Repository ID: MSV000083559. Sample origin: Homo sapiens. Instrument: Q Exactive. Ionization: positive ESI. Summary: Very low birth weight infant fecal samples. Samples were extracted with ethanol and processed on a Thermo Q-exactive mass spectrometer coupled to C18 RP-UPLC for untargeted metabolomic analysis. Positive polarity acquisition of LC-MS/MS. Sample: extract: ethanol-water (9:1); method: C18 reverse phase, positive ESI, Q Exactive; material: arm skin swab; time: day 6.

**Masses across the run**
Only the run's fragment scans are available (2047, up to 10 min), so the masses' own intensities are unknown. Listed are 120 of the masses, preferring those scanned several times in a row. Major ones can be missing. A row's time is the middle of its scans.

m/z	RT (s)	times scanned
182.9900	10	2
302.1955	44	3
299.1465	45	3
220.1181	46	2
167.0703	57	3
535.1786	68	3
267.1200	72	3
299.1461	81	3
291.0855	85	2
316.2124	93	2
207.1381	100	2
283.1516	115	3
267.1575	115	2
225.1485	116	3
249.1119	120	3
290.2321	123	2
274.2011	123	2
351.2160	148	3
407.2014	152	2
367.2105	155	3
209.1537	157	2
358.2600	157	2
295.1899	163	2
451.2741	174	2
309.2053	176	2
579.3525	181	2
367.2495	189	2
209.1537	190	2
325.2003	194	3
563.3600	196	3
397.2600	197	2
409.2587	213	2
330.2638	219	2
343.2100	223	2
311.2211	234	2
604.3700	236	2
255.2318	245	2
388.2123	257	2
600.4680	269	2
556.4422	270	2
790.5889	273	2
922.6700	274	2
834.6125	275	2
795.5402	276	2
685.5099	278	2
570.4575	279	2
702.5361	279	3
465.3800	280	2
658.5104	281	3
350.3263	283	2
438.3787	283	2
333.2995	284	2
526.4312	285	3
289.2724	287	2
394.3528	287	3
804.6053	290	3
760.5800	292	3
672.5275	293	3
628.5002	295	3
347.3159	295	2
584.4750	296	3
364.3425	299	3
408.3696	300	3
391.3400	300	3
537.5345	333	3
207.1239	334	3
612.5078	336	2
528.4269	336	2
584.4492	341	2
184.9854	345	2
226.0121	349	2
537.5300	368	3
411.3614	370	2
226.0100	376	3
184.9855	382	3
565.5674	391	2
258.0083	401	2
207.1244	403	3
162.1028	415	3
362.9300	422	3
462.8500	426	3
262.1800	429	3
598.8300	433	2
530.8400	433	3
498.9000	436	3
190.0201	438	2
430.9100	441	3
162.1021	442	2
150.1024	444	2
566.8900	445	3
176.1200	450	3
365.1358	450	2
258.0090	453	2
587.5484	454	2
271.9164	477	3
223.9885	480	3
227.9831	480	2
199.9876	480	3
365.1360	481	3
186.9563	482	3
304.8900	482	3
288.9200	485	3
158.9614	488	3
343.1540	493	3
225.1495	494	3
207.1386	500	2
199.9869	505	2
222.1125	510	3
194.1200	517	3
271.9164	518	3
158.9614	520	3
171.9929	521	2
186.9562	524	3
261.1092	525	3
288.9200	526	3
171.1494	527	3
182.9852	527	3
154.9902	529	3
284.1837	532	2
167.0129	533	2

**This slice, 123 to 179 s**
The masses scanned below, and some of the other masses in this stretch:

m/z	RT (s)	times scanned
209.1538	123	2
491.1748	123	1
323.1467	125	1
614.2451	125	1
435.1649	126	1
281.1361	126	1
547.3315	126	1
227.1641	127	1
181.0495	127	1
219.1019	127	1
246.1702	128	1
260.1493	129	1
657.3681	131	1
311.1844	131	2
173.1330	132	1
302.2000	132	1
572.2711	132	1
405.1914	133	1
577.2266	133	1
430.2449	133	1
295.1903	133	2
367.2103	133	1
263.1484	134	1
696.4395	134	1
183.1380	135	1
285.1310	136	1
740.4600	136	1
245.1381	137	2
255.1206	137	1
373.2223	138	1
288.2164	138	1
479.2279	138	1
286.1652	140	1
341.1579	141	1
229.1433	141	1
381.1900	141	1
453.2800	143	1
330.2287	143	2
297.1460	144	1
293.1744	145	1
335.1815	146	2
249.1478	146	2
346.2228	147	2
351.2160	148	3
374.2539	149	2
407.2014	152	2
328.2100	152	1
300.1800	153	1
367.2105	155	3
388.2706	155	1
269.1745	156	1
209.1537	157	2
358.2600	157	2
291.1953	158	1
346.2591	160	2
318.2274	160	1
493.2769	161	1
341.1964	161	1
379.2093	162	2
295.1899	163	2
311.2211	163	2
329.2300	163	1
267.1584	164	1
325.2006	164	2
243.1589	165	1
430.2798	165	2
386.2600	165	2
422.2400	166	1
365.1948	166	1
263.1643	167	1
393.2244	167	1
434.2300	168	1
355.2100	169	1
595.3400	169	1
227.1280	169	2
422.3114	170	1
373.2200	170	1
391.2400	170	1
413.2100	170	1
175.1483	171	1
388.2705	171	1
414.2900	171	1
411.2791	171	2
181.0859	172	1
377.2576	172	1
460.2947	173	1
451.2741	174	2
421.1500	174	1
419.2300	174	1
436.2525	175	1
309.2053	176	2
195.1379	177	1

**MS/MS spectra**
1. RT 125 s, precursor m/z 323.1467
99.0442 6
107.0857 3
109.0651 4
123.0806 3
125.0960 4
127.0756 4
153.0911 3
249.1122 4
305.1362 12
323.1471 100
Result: Likely formula C15H24O6 ([M+Na]+, ion C15H24NaO6+).
Assigned peaks: 99.0442 C5H7O2+ | 107.0857 C8H11+ | 109.0651 C7H9O+ | 127.0756 C7H11O2+ loss of C8H13NaO4 | 153.0911 C9H13O2+ loss of C6H11NaO4 | 249.1122 C14H17O4+ | 305.1362 C15H22NaO5+ loss of H2O | 323.1471 precursor

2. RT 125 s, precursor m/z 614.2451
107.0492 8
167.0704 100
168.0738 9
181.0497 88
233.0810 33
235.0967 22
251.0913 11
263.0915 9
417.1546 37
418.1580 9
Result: Tentatively COc1cc(C(=O)C2COC(c3cc(OC)c(OC4OC(CO)C(O)C(O)C4O)c(OC)c3)C2CO)cc(OC)c1O or a related isomer (C28H36O14, [M+NH4]+). Class: Lignan glycosides.
Assigned peaks: 107.0492 C7H7O+ | 167.0704 C9H11O3+ | 181.0497 C9H9O4+ | 233.0810 C13H13O4+ | 235.0967 C13H15O4+ | 251.0913 C13H15O5+ | 263.0915 C14H15O5+ | 417.1546 C22H25O8+ loss of C6H15NO6

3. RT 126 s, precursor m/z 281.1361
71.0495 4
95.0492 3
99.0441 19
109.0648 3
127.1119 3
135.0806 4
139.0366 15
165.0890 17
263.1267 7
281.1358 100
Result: Likely formula C13H22O5 ([M+Na]+, ion C13H22NaO5+).
Assigned peaks: 71.0495 C4H7O+ | 95.0492 C6H7O+ loss of C7H15NaO4 | 99.0441 C5H7O2+ loss of C8H15NaO3 | 109.0648 C7H9O+ loss of C6H13NaO4 | 127.1119 C8H15O+ loss of C5H7NaO4 | 135.0806 C9H11O+ | 139.0366 C5H8NaO3+ loss of C8H14O2 | 165.0890 C8H14NaO2+ loss of C5H8O3 | 263.1267 C13H20NaO4+ loss of H2O | 281.1358 precursor

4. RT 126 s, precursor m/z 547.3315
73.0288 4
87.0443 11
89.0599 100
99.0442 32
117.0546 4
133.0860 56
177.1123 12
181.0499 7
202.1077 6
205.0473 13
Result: Likely dodecaethylene glycol, OCCOCCOCCOCCOCCOCCOCCOCCOCCOCCOCCOCCO (C24H50O13, [M+H]+). Class: Organooxygen compounds.
Assigned peaks: 73.0288 C3H5O2+ | 87.0443 C4H7O2+ | 89.0599 C4H9O2+ (*CCOCCO) | 99.0442 C5H7O2+ | 117.0546 C5H9O3+ | 133.0860 C6H13O3+ (*CCOCCOCCO) | 177.1123 C8H17O4+ (*CCOCCOCCOCCO) | 181.0499 C9H9O4+
Ranked candidates for C24H50O13 [M+H]+: 0.79 dodecaethylene glycol, OCCOCCOCCOCCOCCOCCOCCOCCOCCOCCOCCOCCO | 0.21 other

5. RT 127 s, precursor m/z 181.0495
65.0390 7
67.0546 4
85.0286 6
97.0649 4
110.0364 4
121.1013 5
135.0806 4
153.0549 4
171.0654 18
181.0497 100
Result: [M+H-H2O]+ of C9H10O5; best candidate, uncertain: Syringic acid, COc1cc(C(=O)O)cc(OC)c1O.
Assigned peaks: 65.0390 C5H5+ loss of C4H4O4 | 67.0546 C5H7+ loss of C4H2O4 | 85.0286 C4H5O2+ loss of C5H4O2 | 97.0649 C6H9O+ loss of C3O3 | 153.0549 C8H9O3+ loss of CO | 181.0497 precursor
Ranked candidates for C9H10O5 [M+H-H2O]+: 0.57 Syringic acid, COc1cc(C(=O)O)cc(OC)c1O | 0.05 3-Hydroxy-4,5-dimethoxybenzoic acid, COc1cc(C(=O)O)cc(O)c1OC | 0.38 other

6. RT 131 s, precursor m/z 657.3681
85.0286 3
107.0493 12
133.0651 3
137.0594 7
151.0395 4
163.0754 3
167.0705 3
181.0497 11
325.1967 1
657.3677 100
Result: Likely HO-PEG14-OH, OCCOCCOCCOCCOCCOCCOCCOCCOCCOCCOCCOCCOCCOCCO (C28H58O15, [M+Na]+). A better scan would help confirm this.
Assigned peaks: 85.0286 C4H5O2+ | 107.0493 C7H7O+ | 133.0651 C9H9O+ | 137.0594 C8H9O2+ | 151.0395 C8H7O3+ | 163.0754 C10H11O2+ | 167.0705 C9H11O3+ | 181.0497 C9H9O4+ | 657.3677 precursor
Ranked candidates for C28H58O15 [M+Na]+: 0.72 HO-PEG14-OH, OCCOCCOCCOCCOCCOCCOCCOCCOCCOCCOCCOCCOCCOCCO | 0.28 other

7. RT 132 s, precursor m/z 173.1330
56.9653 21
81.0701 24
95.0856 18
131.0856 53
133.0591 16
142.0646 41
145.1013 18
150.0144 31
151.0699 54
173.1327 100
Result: Composition C13H17+; not identified further. A better scan would help confirm this.

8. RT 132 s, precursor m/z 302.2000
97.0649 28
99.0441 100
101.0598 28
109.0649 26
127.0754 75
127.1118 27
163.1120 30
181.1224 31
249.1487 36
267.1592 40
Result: Unknown.

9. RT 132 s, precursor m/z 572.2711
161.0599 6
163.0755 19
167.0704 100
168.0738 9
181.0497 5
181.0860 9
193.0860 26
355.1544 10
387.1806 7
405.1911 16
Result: Tentatively Ssioriside, COc1cc(CC(CO)C(COC2OCC(O)C(O)C2O)Cc2cc(OC)c(O)c(OC)c2)cc(OC)c1O or a related isomer (C27H38O12, [M+NH4]+). Class: Lignan glycosides.
Assigned peaks: 161.0599 C10H9O2+ | 163.0755 C10H11O2+ | 167.0704 C9H11O3+ | 181.0497 C9H9O4+ | 181.0860 C10H13O3+ | 193.0860 C11H13O3+ | 405.1911 C22H29O7+ loss of C5H13NO5

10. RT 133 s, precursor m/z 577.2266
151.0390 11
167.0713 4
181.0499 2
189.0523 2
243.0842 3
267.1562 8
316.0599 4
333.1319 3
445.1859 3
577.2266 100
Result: Appears at about the same time as scan 9, and together they fit one molecule, C27H38O12, as [M+NH4]+ there and [M+Na]+ here. The ion is then C27H38NaO12+.
Assigned peaks: 151.0390 C8H7O3+ | 167.0713 C9H11O3+ | 181.0499 C9H9O4+ | 189.0523 C9H10NaO3+ | 243.0842 C9H16NaO6+ | 267.1562 C13H24NaO4+ | 577.2266 precursor
Ranked candidates for C27H38O12 [M+Na]+: 0.20 Ssioriside, COc1cc(CC(CO)C(COC2OCC(O)C(O)C2O)Cc2cc(OC)c(O)c(OC)c2)cc(OC)c1O | 0.03 COc1cc(CC(COC2OCC(O)C(O)C2O)Oc2c(OC)cc(CCCO)cc2OC)cc(OC)c1O (in silico) | 0.77 other

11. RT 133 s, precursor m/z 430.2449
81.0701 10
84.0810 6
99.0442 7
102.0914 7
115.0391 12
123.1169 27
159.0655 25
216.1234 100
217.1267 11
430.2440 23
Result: Likely COC(=O)CCC(=O)OCCN1C(C)(C)CC(OC(=O)CCC(=O)OC)CC1(C)C (C21H35NO8, [M+H]+). Class: Carboxylic acids and derivatives.
Assigned peaks: 81.0701 C6H9+ | 84.0810 C5H10N+ tetrahydropyridinium (piperidine type) | 99.0442 C5H7O2+ | 102.0914 C5H12NO+ | 115.0391 C5H7O3+ (*C(=O)CCC(=O)OC) | 123.1169 C9H15+ | 159.0655 C7H11O4+ (*CCOC(=O)CCC(=O)OC) | 216.1234 C10H18NO4+ | 430.2440 precursor
Ranked candidates for C21H35NO8 [M+H]+: 0.77 COC(=O)CCC(=O)OCCN1C(C)(C)CC(OC(=O)CCC(=O)OC)CC1(C)C | 0.23 other

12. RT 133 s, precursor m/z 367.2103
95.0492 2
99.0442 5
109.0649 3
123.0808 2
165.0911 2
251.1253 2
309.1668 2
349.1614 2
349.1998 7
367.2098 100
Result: Tentatively the lipid FA 18:2;O4 (C18H32O6, [M+Na]+).
Assigned peaks: 95.0492 C6H7O+ | 99.0442 C5H7O2+ | 109.0649 C7H9O+ | 165.0911 C10H13O2+ | 251.1253 C12H20NaO4+ loss of C6H12O2 | 309.1668 C15H26NaO5+ loss of C3H6O | 349.1998 C18H30NaO5+ loss of H2O | 367.2098 precursor

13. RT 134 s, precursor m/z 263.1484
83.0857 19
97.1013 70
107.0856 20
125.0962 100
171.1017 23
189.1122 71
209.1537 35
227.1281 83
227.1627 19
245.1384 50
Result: Tentative: MG 9:1;O2 (C12H22O6, [M+H]+). (monoacylglycerol).
Assigned peaks: 83.0857 C6H11+ loss of C6H12O6 | 97.1013 C7H13+ loss of C5H10O6 | 107.0856 C8H11+ | 171.1017 C9H15O3+ loss of C3H8O3 | 189.1122 C9H17O4+ loss of C3H6O2 | 227.1281 C12H19O4+ loss of 2 H2O | 245.1384 C12H21O5+ loss of H2O

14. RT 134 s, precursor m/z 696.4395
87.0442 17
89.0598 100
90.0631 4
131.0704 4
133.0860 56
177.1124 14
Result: Likely HO-PEG15-OH, OCCOCCOCCOCCOCCOCCOCCOCCOCCOCCOCCOCCOCCOCCOCCO (C30H62O16, [M+NH4]+). Class: Organooxygen compounds.
Assigned peaks: 87.0442 C4H7O2+ | 89.0598 C4H9O2+ (*CCOCCO) | 131.0704 C6H11O3+ | 133.0860 C6H13O3+ (*CCOCCOCCO) | 177.1124 C8H17O4+ (*CCOCCOCCOCCO)
Ranked candidates for C30H62O16 [M+NH4]+: 0.89 HO-PEG15-OH, OCCOCCOCCOCCOCCOCCOCCOCCOCCOCCOCCOCCOCCOCCOCCO | 0.11 other

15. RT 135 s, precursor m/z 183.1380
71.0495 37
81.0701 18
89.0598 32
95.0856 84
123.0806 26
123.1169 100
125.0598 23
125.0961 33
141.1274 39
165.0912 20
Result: Likely formula C11H18O2 ([M+H]+, ion C11H19O2+).
Assigned peaks: 71.0495 C4H7O+ loss of C7H12O | 81.0701 C6H9+ loss of C5H10O2 | 95.0856 C7H11+ loss of C4H8O2 | 123.1169 C9H15+ loss of C2H4O2 | 125.0598 C7H9O2+ loss of C4H10 | 141.1274 C9H17O+ loss of C2H2O
Ranked candidates for C11H18O2 [M+H]+: 0.11 6-(3-hexenyl)tetrahydro-2H-pyran-2-one, CCC=CCCC1CCCC(=O)O1 | 0.89 other

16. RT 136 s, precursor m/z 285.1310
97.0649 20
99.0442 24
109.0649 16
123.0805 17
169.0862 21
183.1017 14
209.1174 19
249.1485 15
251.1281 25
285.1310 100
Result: Appears at about the same time as scan 13, and the two masses fit one molecule, C12H22O6, as [M+H]+ there and [M+Na]+ here. Without that clue: Ion formula probably C14H21O6+. This ion alone may not settle the call.
Assigned peaks: 97.0649 C6H9O+ loss of C8H12O5 | 99.0442 C5H7O2+ loss of C9H14O4 | 109.0649 C7H9O+ loss of C7H12O5 | 169.0862 C9H13O3+ loss of C5H8O3 | 183.1017 C10H15O3+ loss of C4H6O3 | 209.1174 C12H17O3+ loss of C2H4O3 | 285.1310 precursor

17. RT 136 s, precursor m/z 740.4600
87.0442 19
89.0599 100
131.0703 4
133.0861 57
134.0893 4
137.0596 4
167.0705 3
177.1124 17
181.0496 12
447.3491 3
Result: Likely HO-PEG16-OH, OCCOCCOCCOCCOCCOCCOCCOCCOCCOCCOCCOCCOCCOCCOCCOCCO (C32H66O17, [M+NH4]+). Class: Organooxygen compounds.
Assigned peaks: 87.0442 C4H7O2+ | 89.0599 C4H9O2+ (*CCOCCO) | 131.0703 C6H11O3+ | 133.0861 C6H13O3+ (*CCOCCOCCO) | 177.1124 C8H17O4+ (*CCOCCOCCOCCO) | 181.0496 C9H9O4+
Ranked candidates for C32H66O17 [M+NH4]+: 0.83 HO-PEG16-OH, OCCOCCOCCOCCOCCOCCOCCOCCOCCOCCOCCOCCOCCOCCOCCOCCO | 0.17 other

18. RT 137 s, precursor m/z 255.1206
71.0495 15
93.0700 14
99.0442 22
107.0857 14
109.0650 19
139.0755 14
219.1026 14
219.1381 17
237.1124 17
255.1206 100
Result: Ion formula probably C13H19O5+. A better scan would help confirm this.
Assigned peaks: 71.0495 C4H7O+ loss of C9H12O4 | 93.0700 C7H9+ loss of C6H10O5 | 99.0442 C5H7O2+ loss of C8H12O3 | 107.0857 C8H11+ loss of C5H8O5 | 109.0650 C7H9O+ loss of C6H10O4 | 139.0755 C8H11O2+ loss of C5H8O3 | 219.1026 C13H15O3+ loss of 2 H2O | 237.1124 C13H17O4+ loss of H2O | 255.1206 precursor

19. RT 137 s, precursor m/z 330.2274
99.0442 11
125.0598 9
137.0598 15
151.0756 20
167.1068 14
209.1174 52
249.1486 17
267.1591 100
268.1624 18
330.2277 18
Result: Likely formula C17H28O5 ([M+NH4]+, ion C17H32NO5+).
Assigned peaks: 99.0442 C5H7O2+ | 125.0598 C7H9O2+ | 137.0598 C8H9O2+ | 151.0756 C9H11O2+ | 167.1068 C10H15O2+ loss of C7H17NO3 | 249.1486 C15H21O3+ | 267.1591 C15H23O4+ | 330.2277 precursor
Ranked candidates for C17H28O5 [M+NH4]+: 0.23 Arteether, CCOC1OC2OC3(C)CCC4C(C)CCC(C1C)C24OO3 | 0.77 other

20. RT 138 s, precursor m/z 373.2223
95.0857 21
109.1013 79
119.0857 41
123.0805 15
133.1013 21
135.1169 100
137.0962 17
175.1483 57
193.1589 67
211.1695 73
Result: Likely formula C19H32O7 ([M+H]+, ion C19H33O7+). Class: Fatty Acyls.
Assigned peaks: 95.0857 C7H11+ | 109.1013 C8H13+ | 119.0857 C9H11+ | 133.1013 C10H13+ | 135.1169 C10H15+ | 137.0962 C9H13O+ | 175.1483 C13H19+ loss of C6H14O7 | 193.1589 C13H21O+ loss of C6H12O6 | 211.1695 C13H23O2+ loss of C6H10O5
Ranked candidates for C19H32O7 [M+H]+: 0.12 CC1=CC(=O)CC(C)(C)C1CCC(C)OC1OC(CO)C(O)C(O)C1O | 0.88 other

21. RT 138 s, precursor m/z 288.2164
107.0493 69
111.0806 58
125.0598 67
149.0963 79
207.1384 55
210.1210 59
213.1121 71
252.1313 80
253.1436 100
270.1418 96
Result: Composition C15H30NO4+; not identified further. A better scan would help confirm this.
Assigned peaks: 107.0493 C7H7O+ | 111.0806 C7H11O+ loss of C8H19NO3 | 125.0598 C7H9O2+ | 149.0963 C10H13O+ | 207.1384 C13H19O2+

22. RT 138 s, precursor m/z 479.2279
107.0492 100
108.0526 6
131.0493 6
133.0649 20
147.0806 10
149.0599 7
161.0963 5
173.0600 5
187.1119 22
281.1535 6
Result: Tentatively OCC1OC(OC(CCc2ccc(O)cc2)CC(O)CCc2ccc(O)cc2)C(O)C(O)C1O or a related isomer (C25H34O9, [M+H]+).
Assigned peaks: 107.0492 C7H7O+ | 131.0493 C9H7O+ | 133.0649 C9H9O+ | 147.0806 C10H11O+ | 149.0599 C9H9O2+ | 161.0963 C11H13O+ | 173.0600 C11H9O2+ | 187.1119 C13H15O+ | 281.1535 C19H21O2+ loss of C6H14O7

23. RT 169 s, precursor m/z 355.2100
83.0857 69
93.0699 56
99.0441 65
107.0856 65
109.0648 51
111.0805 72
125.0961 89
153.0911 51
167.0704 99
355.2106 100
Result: Ion formula probably C19H31O6+.
Assigned peaks: 83.0857 C6H11+ | 93.0699 C7H9+ | 99.0441 C5H7O2+ | 107.0856 C8H11+ | 109.0648 C7H9O+ | 111.0805 C7H11O+ | 153.0911 C9H13O2+ | 167.0704 C9H11O3+ loss of C10H20O3 | 355.2106 precursor

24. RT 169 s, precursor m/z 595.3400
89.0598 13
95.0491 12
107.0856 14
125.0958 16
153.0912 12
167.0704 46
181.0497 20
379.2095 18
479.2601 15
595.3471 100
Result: Ion formula probably C30H52NaO10+. A better scan would help confirm this.
Assigned peaks: 89.0598 C4H9O2+ | 95.0491 C6H7O+ | 107.0856 C8H11+ | 153.0912 C9H13O2+ | 167.0704 C9H11O3+ | 181.0497 C9H9O4+ | 479.2601 C24H40NaO8+ loss of C6H12O2 | 595.3471 precursor

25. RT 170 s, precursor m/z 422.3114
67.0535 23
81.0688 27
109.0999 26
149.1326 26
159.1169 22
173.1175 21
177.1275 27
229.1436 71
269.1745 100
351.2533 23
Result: Composition C21H44NO7+; not identified further. Class: Fatty Acyls.
Assigned peaks: 67.0535 C5H7+ | 81.0688 C6H9+ | 109.0999 C8H13+ | 149.1326 C11H17+ | 159.1169 C12H15+ | 173.1175 C9H17O3+ | 177.1275 C12H17O+ | 229.1436 C12H21O4+ | 351.2533 C21H35O4+

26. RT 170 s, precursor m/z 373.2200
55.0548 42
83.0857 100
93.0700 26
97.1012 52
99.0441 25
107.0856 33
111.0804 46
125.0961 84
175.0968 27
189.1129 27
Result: Likely formula C19H32O7 ([M+H]+, ion C19H33O7+).
Assigned peaks: 55.0548 C4H7+ | 83.0857 C6H11+ | 93.0700 C7H9+ | 97.1012 C7H13+ | 99.0441 C5H7O2+ | 107.0856 C8H11+ | 111.0804 C7H11O+ | 175.0968 C8H15O4+ loss of C11H18O3 | 189.1129 C9H17O4+ loss of C10H16O3

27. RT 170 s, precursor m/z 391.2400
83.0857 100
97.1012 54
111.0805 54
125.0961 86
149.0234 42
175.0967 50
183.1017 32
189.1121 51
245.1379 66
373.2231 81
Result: By mass alone: 97.1012 C7H13+, 83.0857 C6H11+.

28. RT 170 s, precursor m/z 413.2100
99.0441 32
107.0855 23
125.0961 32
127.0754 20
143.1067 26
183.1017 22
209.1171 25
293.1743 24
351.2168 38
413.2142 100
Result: Tentative formulas, best first: C20H33N2O5S+ 0.13. By mass alone: 107.0855 C8H11+.

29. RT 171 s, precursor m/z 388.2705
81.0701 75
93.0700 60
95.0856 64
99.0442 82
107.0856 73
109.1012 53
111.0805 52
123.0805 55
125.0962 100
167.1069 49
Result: Ion formula probably C20H38NO6+. This ion alone may not settle the call.
Assigned peaks: 81.0701 C6H9+ | 93.0700 C7H9+ | 95.0856 C7H11+ | 99.0442 C5H7O2+ | 107.0856 C8H11+ | 109.1012 C8H13+ | 111.0805 C7H11O+ | 167.1069 C10H15O2+

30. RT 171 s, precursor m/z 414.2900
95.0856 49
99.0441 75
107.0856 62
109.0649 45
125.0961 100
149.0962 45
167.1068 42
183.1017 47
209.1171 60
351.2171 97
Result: By mass alone: 107.0856 C8H11+, 95.0856 C7H11+.

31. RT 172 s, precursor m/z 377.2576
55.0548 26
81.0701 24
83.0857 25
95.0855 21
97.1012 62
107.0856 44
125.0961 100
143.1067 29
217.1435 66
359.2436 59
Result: Tentative formulas, best first: C20H33N4O3+ 0.29. By mass alone: 107.0856 C8H11+, 97.1012 C7H13+, 95.0855 C7H11+, 83.0857 C6H11+, 81.0701 C6H9+, 55.0548 C4H7+.

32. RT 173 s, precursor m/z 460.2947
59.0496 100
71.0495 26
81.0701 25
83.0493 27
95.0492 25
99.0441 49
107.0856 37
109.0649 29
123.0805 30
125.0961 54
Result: Likely formula C23H38O8 ([M+NH4]+, ion C23H42NO8+). A better scan would help confirm this.
Assigned peaks: 59.0496 C3H7O+ | 71.0495 C4H7O+ | 81.0701 C6H9+ | 83.0493 C5H7O+ | 95.0492 C6H7O+ | 99.0441 C5H7O2+ | 107.0856 C8H11+ | 109.0649 C7H9O+

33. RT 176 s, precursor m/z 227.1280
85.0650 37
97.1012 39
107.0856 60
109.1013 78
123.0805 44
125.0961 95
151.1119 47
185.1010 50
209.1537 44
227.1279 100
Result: Likely formula C12H18O4 ([M+H]+, ion C12H19O4+).
Assigned peaks: 85.0650 C5H9O+ loss of C7H10O3 | 97.1012 C7H13+ loss of C5H6O4 | 107.0856 C8H11+ loss of C4H8O4 | 109.1013 C8H13+ loss of C4H6O4 | 151.1119 C10H15O+ loss of C2H4O3 | 227.1279 precursor

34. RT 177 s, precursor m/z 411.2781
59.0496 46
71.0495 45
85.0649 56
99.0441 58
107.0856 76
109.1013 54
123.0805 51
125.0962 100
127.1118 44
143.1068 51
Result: Ion formula probably C23H39O6+. A better scan would help confirm this.
Assigned peaks: 59.0496 C3H7O+ | 71.0495 C4H7O+ | 85.0649 C5H9O+ | 99.0441 C5H7O2+ | 107.0856 C8H11+ | 109.1013 C8H13+ | 127.1118 C8H15O+ | 143.1068 C8H15O2+

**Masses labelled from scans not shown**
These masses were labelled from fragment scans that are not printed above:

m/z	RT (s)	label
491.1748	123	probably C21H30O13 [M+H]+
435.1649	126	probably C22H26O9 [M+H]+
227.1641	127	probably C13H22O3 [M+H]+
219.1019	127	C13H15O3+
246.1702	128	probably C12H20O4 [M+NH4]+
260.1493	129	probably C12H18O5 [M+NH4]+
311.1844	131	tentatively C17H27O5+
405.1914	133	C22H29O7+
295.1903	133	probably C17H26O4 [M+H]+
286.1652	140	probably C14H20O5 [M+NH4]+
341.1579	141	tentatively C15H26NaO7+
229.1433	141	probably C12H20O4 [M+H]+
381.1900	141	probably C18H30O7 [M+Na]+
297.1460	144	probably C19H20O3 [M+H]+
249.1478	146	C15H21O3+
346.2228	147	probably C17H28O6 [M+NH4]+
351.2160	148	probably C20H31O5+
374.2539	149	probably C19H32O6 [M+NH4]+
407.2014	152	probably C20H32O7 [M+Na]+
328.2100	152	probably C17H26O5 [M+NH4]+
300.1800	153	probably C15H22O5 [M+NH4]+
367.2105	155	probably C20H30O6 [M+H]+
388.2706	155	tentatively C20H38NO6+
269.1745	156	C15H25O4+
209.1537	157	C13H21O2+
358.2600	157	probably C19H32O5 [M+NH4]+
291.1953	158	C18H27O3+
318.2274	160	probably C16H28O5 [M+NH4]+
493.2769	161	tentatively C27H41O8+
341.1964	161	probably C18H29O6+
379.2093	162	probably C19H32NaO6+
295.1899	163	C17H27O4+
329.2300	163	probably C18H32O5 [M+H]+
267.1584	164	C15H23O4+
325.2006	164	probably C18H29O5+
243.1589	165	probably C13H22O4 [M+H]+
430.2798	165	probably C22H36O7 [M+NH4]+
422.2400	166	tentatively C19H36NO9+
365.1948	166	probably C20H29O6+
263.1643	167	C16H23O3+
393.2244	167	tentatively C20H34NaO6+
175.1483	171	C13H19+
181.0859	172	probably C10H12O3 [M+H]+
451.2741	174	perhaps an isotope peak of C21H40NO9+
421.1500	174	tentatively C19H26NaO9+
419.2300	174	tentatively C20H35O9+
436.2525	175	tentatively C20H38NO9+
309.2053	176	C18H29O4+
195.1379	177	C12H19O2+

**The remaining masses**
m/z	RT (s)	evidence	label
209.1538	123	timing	probably [M+H-H2O]+ of the molecule that gives 227.1641 (C13H22O3)
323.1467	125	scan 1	probably C15H24O6 [M+Na]+
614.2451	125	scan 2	tentatively COc1cc(C(=O)C2COC(c3cc(OC)c(OC4OC(CO)C(O)C(O)C4O)c(OC)c3)C2CO)cc(OC)c1O or an isomer, C28H36O14 [M+NH4]+
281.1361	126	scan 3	probably C13H22O5 [M+Na]+
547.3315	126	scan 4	likely dodecaethylene glycol, C24H50O13 [M+H]+, usually a lab contaminant
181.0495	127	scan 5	tentatively Syringic acid, C9H10O5 [M+H-H2O]+
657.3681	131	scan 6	likely HO-PEG14-OH, C28H58O15 [M+Na]+, usually a lab contaminant
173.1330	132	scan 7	probably C13H17+
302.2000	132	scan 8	unknown
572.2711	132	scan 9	tentatively Ssioriside or an isomer, C27H38O12 [M+NH4]+
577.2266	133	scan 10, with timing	probably [M+Na]+ of the molecule that gives 572.2711 (tentatively Ssioriside or an isomer)
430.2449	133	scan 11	likely COC(=O)CCC(=O)OCCN1C(C)(C)CC(OC(=O)CCC(=O)OC)CC1(C)C, C21H35NO8 [M+H]+, usually a lab contaminant
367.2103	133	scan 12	tentatively FA 18:2;O4, C18H32O6 [M+Na]+
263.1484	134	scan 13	tentatively MG 9:1;O2 or an isomer, C12H22O6 [M+H]+
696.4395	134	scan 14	likely HO-PEG15-OH, C30H62O16 [M+NH4]+, usually a lab contaminant
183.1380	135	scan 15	probably C11H18O2 [M+H]+
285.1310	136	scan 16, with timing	tentatively C14H21O6+, though it may just be [M+Na]+ of the molecule that gives 263.1484 (tentatively MG 9:1;O2 or an isomer)
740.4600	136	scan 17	likely HO-PEG16-OH, C32H66O17 [M+NH4]+, usually a lab contaminant
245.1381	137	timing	probably [M+H-H2O]+ of the molecule that gives 263.1484 (tentatively MG 9:1;O2 or an isomer)
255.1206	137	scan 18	tentatively C13H19O5+
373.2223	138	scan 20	probably C19H32O7 [M+H]+
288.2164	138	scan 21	probably C15H30NO4+
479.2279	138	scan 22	tentatively OCC1OC(OC(CCc2ccc(O)cc2)CC(O)CCc2ccc(O)cc2)C(O)C(O)C1O or an isomer, C25H34O9 [M+H]+
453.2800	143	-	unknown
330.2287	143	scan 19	probably C17H28O5 [M+NH4]+
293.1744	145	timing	probably [M+H-2H2O]+ of the molecule that gives 346.2228 (C17H28O6)
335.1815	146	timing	probably [M+Na]+ of the molecule that gives 330.2287 (C17H28O5)
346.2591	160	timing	probably [M+NH4]+ of the molecule that gives 329.2300 (C18H32O5)
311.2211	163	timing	probably [M+H-H2O]+ of the molecule that gives 329.2300 (C18H32O5)
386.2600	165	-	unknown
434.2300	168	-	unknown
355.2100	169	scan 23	tentatively C19H31O6+
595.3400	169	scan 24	tentatively C30H52NaO10+
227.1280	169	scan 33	probably C12H18O4 [M+H]+
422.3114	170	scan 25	C21H44NO7+
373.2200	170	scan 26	probably C19H32O7 [M+H]+
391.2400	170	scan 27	unknown
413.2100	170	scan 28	unknown
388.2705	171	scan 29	tentatively C20H38NO6+
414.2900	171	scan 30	unknown
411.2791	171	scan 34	tentatively C23H39O6+
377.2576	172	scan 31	unknown
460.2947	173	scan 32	probably C23H38O8 [M+NH4]+

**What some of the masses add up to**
- At 127 s, 2 masses probably come from one molecule, C13H22O3: 227.1641 [M+H]+ and 209.1538 [M+H-H2O]+.
- At 132 s, 2 masses probably come from one molecule, tentatively Ssioriside or an isomer (C27H38O12): 572.2711 [M+NH4]+ and 577.2266 [M+Na]+.
- At 134 s, 2 masses probably come from one molecule, tentatively MG 9:1;O2 or an isomer (C12H22O6): 263.1484 [M+H]+ and 245.1381 [M+H-H2O]+.
- At 143 s, 2 masses probably come from one molecule, C17H28O5: 330.2287 [M+NH4]+ and 335.1815 [M+Na]+.
- At 147 s, 2 masses probably come from one molecule, C17H28O6: 346.2228 [M+NH4]+ and 293.1744 [M+H-2H2O]+.
- At 163 s, 3 masses probably come from one molecule, C18H32O5: 329.2300 [M+H]+, 346.2591 [M+NH4]+ and 311.2211 [M+H-H2O]+.